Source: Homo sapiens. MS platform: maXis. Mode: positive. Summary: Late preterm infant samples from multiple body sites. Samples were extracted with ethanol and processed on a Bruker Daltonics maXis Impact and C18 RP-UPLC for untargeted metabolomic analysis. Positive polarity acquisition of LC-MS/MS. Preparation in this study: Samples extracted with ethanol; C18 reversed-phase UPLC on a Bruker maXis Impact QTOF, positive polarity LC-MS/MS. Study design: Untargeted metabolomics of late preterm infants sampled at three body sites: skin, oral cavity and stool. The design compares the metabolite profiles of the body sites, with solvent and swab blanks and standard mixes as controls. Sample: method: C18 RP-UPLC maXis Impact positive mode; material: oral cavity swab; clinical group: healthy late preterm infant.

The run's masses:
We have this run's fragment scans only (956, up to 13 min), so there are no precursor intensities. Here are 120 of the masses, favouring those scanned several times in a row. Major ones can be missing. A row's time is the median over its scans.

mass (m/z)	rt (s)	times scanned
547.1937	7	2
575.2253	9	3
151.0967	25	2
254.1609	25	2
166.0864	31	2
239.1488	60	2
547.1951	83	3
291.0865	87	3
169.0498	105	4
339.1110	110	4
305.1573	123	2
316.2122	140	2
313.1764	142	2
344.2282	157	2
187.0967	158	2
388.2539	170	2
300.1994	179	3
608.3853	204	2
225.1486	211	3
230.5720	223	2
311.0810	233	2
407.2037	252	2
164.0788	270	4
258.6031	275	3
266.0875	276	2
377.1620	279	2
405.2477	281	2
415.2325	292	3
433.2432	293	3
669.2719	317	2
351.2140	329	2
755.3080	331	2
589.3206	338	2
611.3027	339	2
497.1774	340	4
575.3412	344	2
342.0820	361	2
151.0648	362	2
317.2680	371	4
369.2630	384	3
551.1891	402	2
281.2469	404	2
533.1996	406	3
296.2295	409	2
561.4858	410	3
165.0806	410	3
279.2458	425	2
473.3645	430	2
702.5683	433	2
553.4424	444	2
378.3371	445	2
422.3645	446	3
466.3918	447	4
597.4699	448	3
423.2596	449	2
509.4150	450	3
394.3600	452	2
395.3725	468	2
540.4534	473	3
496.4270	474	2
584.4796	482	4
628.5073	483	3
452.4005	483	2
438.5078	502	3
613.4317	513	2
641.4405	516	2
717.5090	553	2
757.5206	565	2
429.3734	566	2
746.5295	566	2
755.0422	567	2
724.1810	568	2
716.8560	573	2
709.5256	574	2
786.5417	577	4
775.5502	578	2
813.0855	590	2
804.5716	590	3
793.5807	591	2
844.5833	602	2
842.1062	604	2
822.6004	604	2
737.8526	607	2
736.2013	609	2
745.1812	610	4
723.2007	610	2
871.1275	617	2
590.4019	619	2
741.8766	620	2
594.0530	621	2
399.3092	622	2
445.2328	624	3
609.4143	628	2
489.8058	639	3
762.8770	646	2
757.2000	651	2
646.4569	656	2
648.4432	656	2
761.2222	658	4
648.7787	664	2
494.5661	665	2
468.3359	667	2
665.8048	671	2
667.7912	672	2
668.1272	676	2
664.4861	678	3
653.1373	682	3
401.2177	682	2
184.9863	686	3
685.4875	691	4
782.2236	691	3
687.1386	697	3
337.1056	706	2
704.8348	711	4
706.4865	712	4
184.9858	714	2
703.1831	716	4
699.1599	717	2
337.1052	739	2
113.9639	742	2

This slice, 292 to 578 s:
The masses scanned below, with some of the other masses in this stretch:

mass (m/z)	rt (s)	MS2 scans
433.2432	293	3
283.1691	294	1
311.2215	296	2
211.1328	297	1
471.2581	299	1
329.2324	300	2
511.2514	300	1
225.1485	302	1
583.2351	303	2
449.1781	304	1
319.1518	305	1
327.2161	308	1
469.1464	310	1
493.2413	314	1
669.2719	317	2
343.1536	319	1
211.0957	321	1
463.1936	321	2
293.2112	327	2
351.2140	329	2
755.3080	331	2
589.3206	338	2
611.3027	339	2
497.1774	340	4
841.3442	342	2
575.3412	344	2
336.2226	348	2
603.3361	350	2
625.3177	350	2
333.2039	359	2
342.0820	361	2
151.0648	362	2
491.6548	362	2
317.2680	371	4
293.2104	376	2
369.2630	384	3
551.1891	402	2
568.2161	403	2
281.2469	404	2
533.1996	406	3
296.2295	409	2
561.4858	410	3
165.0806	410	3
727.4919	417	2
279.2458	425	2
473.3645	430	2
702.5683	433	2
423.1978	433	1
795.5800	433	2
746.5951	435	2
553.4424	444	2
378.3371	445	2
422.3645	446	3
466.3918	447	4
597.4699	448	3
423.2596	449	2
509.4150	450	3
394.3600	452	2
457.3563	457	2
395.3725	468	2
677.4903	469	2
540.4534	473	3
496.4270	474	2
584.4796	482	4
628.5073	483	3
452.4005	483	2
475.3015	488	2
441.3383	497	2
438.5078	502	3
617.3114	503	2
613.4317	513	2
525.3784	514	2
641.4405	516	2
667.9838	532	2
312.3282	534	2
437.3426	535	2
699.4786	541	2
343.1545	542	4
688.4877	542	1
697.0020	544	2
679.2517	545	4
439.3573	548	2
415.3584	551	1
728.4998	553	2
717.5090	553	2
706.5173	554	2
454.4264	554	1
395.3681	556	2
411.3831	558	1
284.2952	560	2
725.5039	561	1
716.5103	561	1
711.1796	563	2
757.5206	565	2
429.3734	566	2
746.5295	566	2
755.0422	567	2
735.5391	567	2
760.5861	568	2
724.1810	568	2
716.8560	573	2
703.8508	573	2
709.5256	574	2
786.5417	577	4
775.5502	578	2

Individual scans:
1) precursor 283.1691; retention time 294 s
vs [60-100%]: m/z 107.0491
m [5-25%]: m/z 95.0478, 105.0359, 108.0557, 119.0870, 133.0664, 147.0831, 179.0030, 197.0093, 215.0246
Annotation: Ion C19H23O2+, likely [M+H]+ of C19H22O2; structure open. A better scan would help confirm this.
Annotated peaks: 107.0491 C7H7O+

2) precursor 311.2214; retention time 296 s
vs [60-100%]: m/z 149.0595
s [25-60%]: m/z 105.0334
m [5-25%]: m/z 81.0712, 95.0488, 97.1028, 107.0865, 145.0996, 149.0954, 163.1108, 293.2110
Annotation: Ion formula C18H31O4+; adduct and structure open. A better scan would help confirm this.
Annotated peaks: 95.0488 C6H7O+; 105.0334 C7H5O+; 107.0865 C8H11+; 149.0595 C9H9O2+; 149.0954 C10H13O+; 293.2110 C18H29O3+ loss of H2O

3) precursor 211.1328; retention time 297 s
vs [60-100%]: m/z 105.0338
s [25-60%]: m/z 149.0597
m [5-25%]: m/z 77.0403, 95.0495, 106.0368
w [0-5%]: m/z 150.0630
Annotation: Ion C12H19O3+, likely [M+H]+ of C12H18O3; structure open.
Annotated peaks: 95.0495 C6H7O+; 105.0338 C7H5O+; 149.0597 C9H9O2+

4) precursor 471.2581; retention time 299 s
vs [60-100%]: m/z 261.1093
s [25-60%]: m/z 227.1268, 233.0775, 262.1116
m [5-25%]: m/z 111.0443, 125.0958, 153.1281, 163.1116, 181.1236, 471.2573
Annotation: Low-mass fragments fit 153.1281 C10H17O+.

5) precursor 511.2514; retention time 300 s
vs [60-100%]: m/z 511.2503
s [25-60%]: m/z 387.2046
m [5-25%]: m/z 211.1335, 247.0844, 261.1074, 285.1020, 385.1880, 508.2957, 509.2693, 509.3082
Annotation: No confident match or formula.

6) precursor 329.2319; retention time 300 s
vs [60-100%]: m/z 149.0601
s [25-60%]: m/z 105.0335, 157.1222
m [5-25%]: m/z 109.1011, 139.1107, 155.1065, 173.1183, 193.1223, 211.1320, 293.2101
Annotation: Tentatively the lipid FA 18:2;O3 (C18H32O5, [M+H]+).
Annotated peaks: 105.0335 C7H5O+; 109.1011 C8H13+; 149.0601 C9H9O2+; 155.1065 C9H15O2+; 157.1222 C9H17O2+; 173.1183 C9H17O3+; 211.1320 C12H19O3+; 293.2101 C18H29O3+ loss of 2 H2O

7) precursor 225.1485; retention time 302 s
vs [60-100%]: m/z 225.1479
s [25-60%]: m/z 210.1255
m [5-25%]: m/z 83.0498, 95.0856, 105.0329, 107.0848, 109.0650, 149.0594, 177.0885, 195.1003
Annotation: Best ion formula, uncertain: C13H21O3+.

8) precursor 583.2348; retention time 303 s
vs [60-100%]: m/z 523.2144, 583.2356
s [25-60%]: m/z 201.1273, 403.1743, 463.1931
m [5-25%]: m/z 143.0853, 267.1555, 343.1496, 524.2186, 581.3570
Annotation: Best ion formula, uncertain: C26H40NaO13+.
Annotated peaks: 143.0853 C11H11+; 201.1273 C14H17O+; 267.1555 C13H24NaO4+; 403.1743 C20H28NaO7+; 463.1931 C22H32NaO9+; 523.2144 C24H36NaO11+ loss of C2H4O2; 583.2356 precursor

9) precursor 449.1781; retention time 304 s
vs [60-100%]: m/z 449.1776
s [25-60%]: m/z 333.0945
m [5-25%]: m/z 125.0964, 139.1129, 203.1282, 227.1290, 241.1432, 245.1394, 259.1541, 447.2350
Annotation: Best ion formula, uncertain: C21H30NaO9+. A better scan would help confirm this.
Annotated peaks: 125.0964 C8H13O+; 139.1129 C9H15O+; 203.1282 C10H19O4+; 227.1290 C12H19O4+; 241.1432 C13H21O4+; 245.1394 C12H21O5+; 259.1541 C13H23O5+; 333.0945 C15H18NaO7+; 449.1776 precursor

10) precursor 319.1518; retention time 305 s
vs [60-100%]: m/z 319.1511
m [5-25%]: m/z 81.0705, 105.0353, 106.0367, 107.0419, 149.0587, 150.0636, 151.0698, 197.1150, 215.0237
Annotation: Ion formula C16H24NaO5+; adduct and structure open. A better scan would help confirm this.

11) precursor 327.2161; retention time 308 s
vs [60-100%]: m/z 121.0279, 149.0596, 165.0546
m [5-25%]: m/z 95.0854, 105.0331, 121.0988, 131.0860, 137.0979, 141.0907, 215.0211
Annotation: Best ion formula, uncertain: C18H31O5+. A better scan would help confirm this.
Annotated peaks: 95.0854 C7H11+; 105.0331 C7H5O+; 121.0279 C7H5O2+; 131.0860 C10H11+; 141.0907 C8H13O2+; 149.0596 C9H9O2+; 165.0546 C9H9O3+

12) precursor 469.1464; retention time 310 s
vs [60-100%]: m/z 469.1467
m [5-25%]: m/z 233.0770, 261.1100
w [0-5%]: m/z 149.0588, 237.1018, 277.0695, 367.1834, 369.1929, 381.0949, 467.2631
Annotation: Ion formula C23H26NaO9+; adduct and structure open. A better scan would help confirm this.

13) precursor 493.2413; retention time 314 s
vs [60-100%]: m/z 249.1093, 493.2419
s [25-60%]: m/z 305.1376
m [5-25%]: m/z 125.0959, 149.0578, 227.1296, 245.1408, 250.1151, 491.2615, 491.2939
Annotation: Ion C24H38NaO9+, likely [M+Na]+ of C24H38O9; structure open. A better scan would help confirm this.
Annotated peaks: 125.0959 C8H13O+; 149.0578 C7H10NaO2+; 249.1093 C12H18NaO4+; 493.2419 precursor

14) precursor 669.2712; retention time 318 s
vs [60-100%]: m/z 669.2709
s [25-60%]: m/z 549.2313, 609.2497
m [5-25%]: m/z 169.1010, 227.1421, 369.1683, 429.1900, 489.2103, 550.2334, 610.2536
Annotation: Best ion formula, uncertain: C30H46NaO15+. A better scan would help confirm this.
Annotated peaks: 169.1010 C13H13+; 369.1683 C20H26NaO5+; 429.1900 C22H30NaO7+; 489.2103 C24H34NaO9+; 609.2497 C28H42NaO13+ loss of C2H4O2; 669.2709 precursor

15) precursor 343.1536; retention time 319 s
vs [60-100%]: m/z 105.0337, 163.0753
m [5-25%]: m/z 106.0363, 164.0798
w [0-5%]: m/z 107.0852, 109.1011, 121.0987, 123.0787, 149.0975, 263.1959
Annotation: [M+H]+ of C20H22O5; best candidate, uncertain: Di(propylene glycol) dibenzoate, CC(COCC(C)OC(=O)c1ccccc1)OC(=O)c1ccccc1. Class: Benzene and substituted derivatives.
Structure candidates for C20H22O5 [M+H]+, most likely first: 59% Di(propylene glycol) dibenzoate, CC(COCC(C)OC(=O)c1ccccc1)OC(=O)c1ccccc1; 11% 2-(2-benzoyloxypropoxy)propyl benzoate, CC(COC(=O)c1ccccc1)OCC(C)OC(=O)c1ccccc1; 10% 3-(3-benzoyloxypropoxy)propyl benzoate, O=C(OCCCOCCCOC(=O)c1ccccc1)c1ccccc1; 9% 2-(1-benzoyloxypropan-2-yloxy)propyl benzoate, CC(COC(=O)c1ccccc1)OC(C)COC(=O)c1ccccc1; 11% none of these
Annotated peaks: 105.0337 C7H5O+; 107.0852 C8H11+; 163.0753 C10H11O2+

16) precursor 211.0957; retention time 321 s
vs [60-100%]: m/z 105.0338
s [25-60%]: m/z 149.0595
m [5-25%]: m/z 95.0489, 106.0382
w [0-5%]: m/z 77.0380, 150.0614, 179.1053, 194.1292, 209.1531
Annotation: [M+H]+ of C11H14O4, probably 2-(2-Hydroxyethoxy)ethyl benzoate, O=C(OCCOCCO)c1ccccc1.
Structure candidates for C11H14O4 [M+H]+, most likely first: 75% 2-(2-Hydroxyethoxy)ethyl benzoate, O=C(OCCOCCO)c1ccccc1; 25% none of these
Annotated peaks: 95.0489 C6H7O+; 105.0338 C7H5O+ benzoyl; 149.0595 C9H9O2+ loss of C2H6O2

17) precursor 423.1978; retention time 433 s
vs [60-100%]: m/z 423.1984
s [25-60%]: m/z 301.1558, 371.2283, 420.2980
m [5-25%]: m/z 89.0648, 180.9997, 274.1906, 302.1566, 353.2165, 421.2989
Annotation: Not annotated.

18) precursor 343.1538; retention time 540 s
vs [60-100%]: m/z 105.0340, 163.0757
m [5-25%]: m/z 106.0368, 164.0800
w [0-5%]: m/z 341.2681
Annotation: [M+H]+ of C20H22O5; best candidate, uncertain: Di(propylene glycol) dibenzoate, CC(COCC(C)OC(=O)c1ccccc1)OC(=O)c1ccccc1.
Structure candidates for C20H22O5 [M+H]+, most likely first: 61% Di(propylene glycol) dibenzoate, CC(COCC(C)OC(=O)c1ccccc1)OC(=O)c1ccccc1; 11% 2-(2-benzoyloxypropoxy)propyl benzoate, CC(COC(=O)c1ccccc1)OCC(C)OC(=O)c1ccccc1; 10% 3-(3-benzoyloxypropoxy)propyl benzoate, O=C(OCCCOCCCOC(=O)c1ccccc1)c1ccccc1; 9% 2-(1-benzoyloxypropan-2-yloxy)propyl benzoate, CC(COC(=O)c1ccccc1)OC(C)COC(=O)c1ccccc1; 9% none of these
Annotated peaks: 105.0340 C7H5O+; 163.0757 C10H11O2+

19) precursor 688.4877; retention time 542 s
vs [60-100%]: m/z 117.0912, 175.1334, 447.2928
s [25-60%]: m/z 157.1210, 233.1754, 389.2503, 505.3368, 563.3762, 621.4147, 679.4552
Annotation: No annotation.

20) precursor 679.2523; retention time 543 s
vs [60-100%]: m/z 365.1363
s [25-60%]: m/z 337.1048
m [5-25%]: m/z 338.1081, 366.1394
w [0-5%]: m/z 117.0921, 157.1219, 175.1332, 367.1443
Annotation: Candidate ion formulas, none certain: C38H40NaO10+, score 0.11.

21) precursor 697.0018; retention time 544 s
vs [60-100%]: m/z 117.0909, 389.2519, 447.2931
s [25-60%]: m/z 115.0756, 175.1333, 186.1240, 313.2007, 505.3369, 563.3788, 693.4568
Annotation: No confident match or formula.

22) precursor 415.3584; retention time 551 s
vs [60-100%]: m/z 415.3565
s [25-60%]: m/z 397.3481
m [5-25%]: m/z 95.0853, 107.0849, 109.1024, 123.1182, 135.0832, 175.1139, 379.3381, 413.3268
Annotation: Ion formula C28H47O2+; adduct and structure open. A better scan would help confirm this.

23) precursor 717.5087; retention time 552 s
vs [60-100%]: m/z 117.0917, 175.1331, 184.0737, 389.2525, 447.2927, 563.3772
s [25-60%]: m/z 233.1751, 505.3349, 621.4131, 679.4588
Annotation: Low-mass fragments fit 117.0917 C6H13O2+.

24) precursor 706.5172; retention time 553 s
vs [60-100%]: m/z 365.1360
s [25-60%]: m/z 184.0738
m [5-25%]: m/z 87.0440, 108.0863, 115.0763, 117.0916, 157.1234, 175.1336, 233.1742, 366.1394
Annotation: Low-mass fragments fit 157.1234 C9H17O2+, 117.0916 C6H13O2+, 115.0763 C6H11O2+, 87.0440 C4H7O2+.

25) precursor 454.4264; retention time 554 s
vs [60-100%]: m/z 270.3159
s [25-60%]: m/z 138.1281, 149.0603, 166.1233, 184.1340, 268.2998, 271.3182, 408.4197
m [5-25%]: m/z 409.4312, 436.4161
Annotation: [M+H]+ of C28H55NO3; a weak lead is 10-(octadecylamino)-10-oxodecanoic acid, CCCCCCCCCCCCCCCCCCNC(=O)CCCCCCCCC(=O)O or something close to it.
Annotated peaks: 138.1281 C9H16N+; 166.1233 C10H16NO+; 184.1340 C10H18NO2+; 268.2998 C18H38N+; 270.3159 C18H40N+; 408.4197 C27H54NO+ loss of CH2O2; 436.4161 C28H54NO2+ loss of H2O

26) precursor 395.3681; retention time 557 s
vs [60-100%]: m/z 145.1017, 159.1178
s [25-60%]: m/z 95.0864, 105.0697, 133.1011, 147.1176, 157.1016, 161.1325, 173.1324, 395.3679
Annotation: Best ion formula, uncertain: C29H47+. Class: Steroids and steroid derivatives.
Structure candidates, most likely first: 19% Ikshusterol, CCC(CCC(C)C1CCC2C3C(O)C=C4CC(O)CCC4(C)C3CCC12C)C(C)C as [M+H-2H2O]+; 4% Stigmast-4-ene-3,6-diol, CCC(CCC(C)C1CCC2C3CC(O)C4=CC(O)CCC4(C)C3CCC12C)C(C)C as [M+H-2H2O]+; 4% CCC(CCC(C)C1CCC2C3C=CC4=CC=CCC4(C)C3CCC12C)C(C)C as [M+H]+; 73% none of these
Annotated peaks: 95.0864 C7H11+; 105.0697 C8H9+; 133.1011 C10H13+; 145.1017 C11H13+; 147.1176 C11H15+; 157.1016 C12H13+; 159.1178 C12H15+; 161.1325 C12H17+; 173.1324 C13H17+; 395.3679 precursor

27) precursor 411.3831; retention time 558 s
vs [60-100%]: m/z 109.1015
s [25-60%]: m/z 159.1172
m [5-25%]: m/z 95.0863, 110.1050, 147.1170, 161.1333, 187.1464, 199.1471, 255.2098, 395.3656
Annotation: Ion C26H51O3+, likely [M+H]+ of C26H50O3; structure open. A better scan would help confirm this.
Annotated peaks: 95.0863 C7H11+; 109.1015 C8H13+; 147.1170 C11H15+; 159.1172 C12H15+; 161.1333 C12H17+

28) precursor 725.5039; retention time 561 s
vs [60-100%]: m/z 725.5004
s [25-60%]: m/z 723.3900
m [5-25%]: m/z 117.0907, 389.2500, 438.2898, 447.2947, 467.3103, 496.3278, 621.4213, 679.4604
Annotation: Losses from the precursor: C2H6O to 679.4604.

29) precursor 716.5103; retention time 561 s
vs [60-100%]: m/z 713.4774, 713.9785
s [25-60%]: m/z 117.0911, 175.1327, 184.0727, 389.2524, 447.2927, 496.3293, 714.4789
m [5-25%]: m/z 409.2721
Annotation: No confident match or formula.

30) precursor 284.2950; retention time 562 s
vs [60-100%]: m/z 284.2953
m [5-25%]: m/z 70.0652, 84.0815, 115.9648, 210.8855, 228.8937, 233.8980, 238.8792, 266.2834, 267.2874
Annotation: Ion C18H38NO+, likely [M+H]+ of C18H37NO; structure open.

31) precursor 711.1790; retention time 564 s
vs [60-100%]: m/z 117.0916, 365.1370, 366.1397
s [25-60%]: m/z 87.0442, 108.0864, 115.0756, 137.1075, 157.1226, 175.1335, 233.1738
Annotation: Low-mass fragments fit 137.1075 C8H13N2+, 117.0916 C6H13O2+, 87.0442 C4H7O2+.

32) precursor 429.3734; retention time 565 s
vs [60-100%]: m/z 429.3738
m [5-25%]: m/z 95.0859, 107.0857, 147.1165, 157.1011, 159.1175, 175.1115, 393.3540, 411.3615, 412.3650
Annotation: [M+H]+ of C29H48O2; a weak lead is CCC(CCC(C)C1CCC2C3C(=O)C=C4CC(O)CCC4(C)C3CCC12C)C(C)C or something close to it.
Structure candidates for C29H48O2 [M+H]+, most likely first: 24% CCC(CCC(C)C1CCC2C3C(=O)C=C4CC(O)CCC4(C)C3CCC12C)C(C)C; 10% 6alpha-hydroxystigmast-4-en-3-one, CCC(CCC(C)C1CCC2C3CC(O)C4=CC(=O)CCC4(C)C3CCC12C)C(C)C; 5% CCC(CCC(C)C1CCC2C3C(C=O)=C4CC(O)CCC4(C)C3CCC12C)C(C)C; 61% none of these
Annotated peaks: 95.0859 C7H11+; 107.0857 C8H11+; 147.1165 C11H15+; 157.1011 C12H13+; 159.1175 C12H15+; 175.1115 C12H15O+; 393.3540 C29H45+ loss of 2 H2O; 411.3615 C29H47O+ loss of H2O; 429.3738 precursor

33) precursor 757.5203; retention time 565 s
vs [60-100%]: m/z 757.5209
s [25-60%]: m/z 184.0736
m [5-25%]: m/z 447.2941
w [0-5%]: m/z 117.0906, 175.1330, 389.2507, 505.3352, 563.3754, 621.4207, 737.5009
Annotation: Best ion formula, uncertain: C42H75N2NaO6P+. Another ion of the same compound would help confirm this.
Annotated peaks: 117.0906 C6H13O2+; 175.1330 C9H19O3+; 389.2507 C27H33O2+; 447.2941 C20H45N2NaO5P+; 505.3352 C23H51N2NaO6P+; 757.5209 precursor

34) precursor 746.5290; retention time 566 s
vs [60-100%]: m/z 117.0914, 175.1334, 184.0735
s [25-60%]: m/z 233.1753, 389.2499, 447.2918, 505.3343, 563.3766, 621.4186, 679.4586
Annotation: Not annotated.

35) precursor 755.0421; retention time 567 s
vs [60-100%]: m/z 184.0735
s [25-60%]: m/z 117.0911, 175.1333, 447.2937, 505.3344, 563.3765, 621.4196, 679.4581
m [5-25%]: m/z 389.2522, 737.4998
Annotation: Not annotated.

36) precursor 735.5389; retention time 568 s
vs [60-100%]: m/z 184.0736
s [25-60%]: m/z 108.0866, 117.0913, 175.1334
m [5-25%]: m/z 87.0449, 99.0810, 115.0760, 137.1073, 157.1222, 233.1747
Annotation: Best ion formula, uncertain: C42H76N2O6P+. A better scan would help confirm this.
Annotated peaks: 87.0449 C4H7O2+; 99.0810 C6H11O+; 115.0760 C6H11O2+; 117.0913 C6H13O2+; 137.1073 C8H13N2+; 157.1222 C9H17O2+; 175.1334 C9H19O3+; 184.0736 C5H15NO4P+

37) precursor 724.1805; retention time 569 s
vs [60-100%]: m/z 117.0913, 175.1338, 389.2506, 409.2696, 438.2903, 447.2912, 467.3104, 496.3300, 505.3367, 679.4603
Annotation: No confident match or formula.

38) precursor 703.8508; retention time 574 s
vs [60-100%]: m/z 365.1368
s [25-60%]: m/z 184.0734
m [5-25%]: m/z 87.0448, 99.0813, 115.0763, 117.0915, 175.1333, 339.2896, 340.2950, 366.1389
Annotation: Low-mass fragments fit 117.0915 C6H13O2+, 115.0763 C6H11O2+, 99.0813 C6H11O+, 87.0448 C4H7O2+.

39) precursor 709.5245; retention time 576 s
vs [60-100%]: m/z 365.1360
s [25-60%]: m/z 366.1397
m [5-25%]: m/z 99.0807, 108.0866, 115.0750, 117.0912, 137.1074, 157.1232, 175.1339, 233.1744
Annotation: Low-mass fragments fit 157.1232 C9H17O2+, 137.1074 C8H13N2+.

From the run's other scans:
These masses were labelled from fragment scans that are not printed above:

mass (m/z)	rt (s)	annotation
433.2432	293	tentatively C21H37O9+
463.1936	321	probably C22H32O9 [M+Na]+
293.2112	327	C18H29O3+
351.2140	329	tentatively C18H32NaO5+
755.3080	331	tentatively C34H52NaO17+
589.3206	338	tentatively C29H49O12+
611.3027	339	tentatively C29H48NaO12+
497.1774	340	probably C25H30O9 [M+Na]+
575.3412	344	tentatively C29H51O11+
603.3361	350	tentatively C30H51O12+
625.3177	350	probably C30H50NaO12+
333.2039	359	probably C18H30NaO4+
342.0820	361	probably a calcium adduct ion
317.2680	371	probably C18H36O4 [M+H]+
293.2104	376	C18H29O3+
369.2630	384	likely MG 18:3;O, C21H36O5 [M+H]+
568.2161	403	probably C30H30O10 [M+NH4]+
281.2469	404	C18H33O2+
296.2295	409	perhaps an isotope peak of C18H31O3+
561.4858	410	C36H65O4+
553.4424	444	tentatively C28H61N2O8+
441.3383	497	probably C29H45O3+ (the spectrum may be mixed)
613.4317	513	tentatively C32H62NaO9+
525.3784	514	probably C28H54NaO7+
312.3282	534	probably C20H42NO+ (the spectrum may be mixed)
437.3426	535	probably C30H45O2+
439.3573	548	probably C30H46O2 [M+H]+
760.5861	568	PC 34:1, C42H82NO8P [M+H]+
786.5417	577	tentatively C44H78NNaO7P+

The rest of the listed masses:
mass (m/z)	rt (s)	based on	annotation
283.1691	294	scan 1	probably C19H22O2 [M+H]+
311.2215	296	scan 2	probably C18H31O4+
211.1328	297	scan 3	probably C12H18O3 [M+H]+
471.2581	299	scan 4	unknown
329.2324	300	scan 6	tentatively FA 18:2;O3, C18H32O5 [M+H]+
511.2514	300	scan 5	unknown
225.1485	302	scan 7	tentatively C13H21O3+
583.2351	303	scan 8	tentatively C26H40NaO13+
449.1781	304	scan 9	tentatively C21H30NaO9+
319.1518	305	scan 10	probably C16H24NaO5+
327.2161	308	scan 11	tentatively C18H31O5+
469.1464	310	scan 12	probably C23H26NaO9+
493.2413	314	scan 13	probably C24H38O9 [M+Na]+
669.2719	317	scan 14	tentatively C30H46NaO15+
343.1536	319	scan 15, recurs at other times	tentatively Di(propylene glycol) dibenzoate, C20H22O5 [M+H]+, usually a lab contaminant (perhaps background, or a peak's tail)
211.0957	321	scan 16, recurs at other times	likely 2-(2-Hydroxyethoxy)ethyl benzoate, C11H14O4 [M+H]+, usually a lab contaminant (perhaps background, or a peak's tail)
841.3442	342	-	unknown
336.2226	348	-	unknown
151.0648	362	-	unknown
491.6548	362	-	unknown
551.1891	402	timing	probably [M+H]+ of the molecule that gives 568.2161 (C30H30O10)
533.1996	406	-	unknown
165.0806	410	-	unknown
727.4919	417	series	likely an ethoxylated polymer, one of a series with steps of C2H4O
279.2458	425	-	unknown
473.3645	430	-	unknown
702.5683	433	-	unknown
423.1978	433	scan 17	unknown
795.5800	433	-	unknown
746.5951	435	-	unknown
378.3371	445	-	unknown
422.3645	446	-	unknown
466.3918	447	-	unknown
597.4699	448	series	likely an ethoxylated polymer, one of a series with steps of C2H4O
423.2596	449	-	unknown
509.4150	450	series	likely an ethoxylated polymer, one of a series with steps of C2H4O
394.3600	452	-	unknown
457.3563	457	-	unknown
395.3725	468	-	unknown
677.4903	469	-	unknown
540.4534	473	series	likely an ethoxylated polymer, one of a series with steps of C2H4O
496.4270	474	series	likely an ethoxylated polymer, one of a series with steps of C2H4O
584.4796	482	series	likely an ethoxylated polymer, one of a series with steps of C2H4O
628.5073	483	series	likely an ethoxylated polymer, one of a series with steps of C2H4O
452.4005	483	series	likely an ethoxylated polymer, one of a series with steps of C2H4O
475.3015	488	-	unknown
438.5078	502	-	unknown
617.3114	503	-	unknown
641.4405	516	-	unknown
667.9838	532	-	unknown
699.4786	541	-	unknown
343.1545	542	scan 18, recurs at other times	tentatively Di(propylene glycol) dibenzoate, C20H22O5 [M+H]+, usually a lab contaminant (perhaps background, or a peak's tail)
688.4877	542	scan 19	unknown
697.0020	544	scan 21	unknown
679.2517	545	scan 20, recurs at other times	unknown (perhaps background, or a peak's tail)
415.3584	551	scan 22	probably C28H47O2+
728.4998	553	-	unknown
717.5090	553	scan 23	unknown
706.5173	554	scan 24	unknown
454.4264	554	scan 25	tentatively 10-(octadecylamino)-10-oxodecanoic acid or an isomer, C28H55NO3 [M+H]+, usually a lab contaminant
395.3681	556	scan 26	tentatively C29H47+
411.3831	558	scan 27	probably C26H50O3 [M+H]+
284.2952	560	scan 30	probably C18H37NO [M+H]+
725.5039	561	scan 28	unknown
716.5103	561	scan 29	unknown
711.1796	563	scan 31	unknown
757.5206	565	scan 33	tentatively C42H75N2NaO6P+
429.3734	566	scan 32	tentatively CCC(CCC(C)C1CCC2C3C(=O)C=C4CC(O)CCC4(C)C3CCC12C)C(C)C or an isomer, C29H48O2 [M+H]+
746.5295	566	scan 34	unknown
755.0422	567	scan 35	unknown
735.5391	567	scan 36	tentatively C42H76N2O6P+
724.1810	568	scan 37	unknown
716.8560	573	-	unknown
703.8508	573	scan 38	unknown
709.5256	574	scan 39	unknown
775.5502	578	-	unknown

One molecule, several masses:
- At 403 s, 2 masses probably come from one molecule, C30H30O10: 568.2161 [M+NH4]+ and 551.1891 [M+H]+.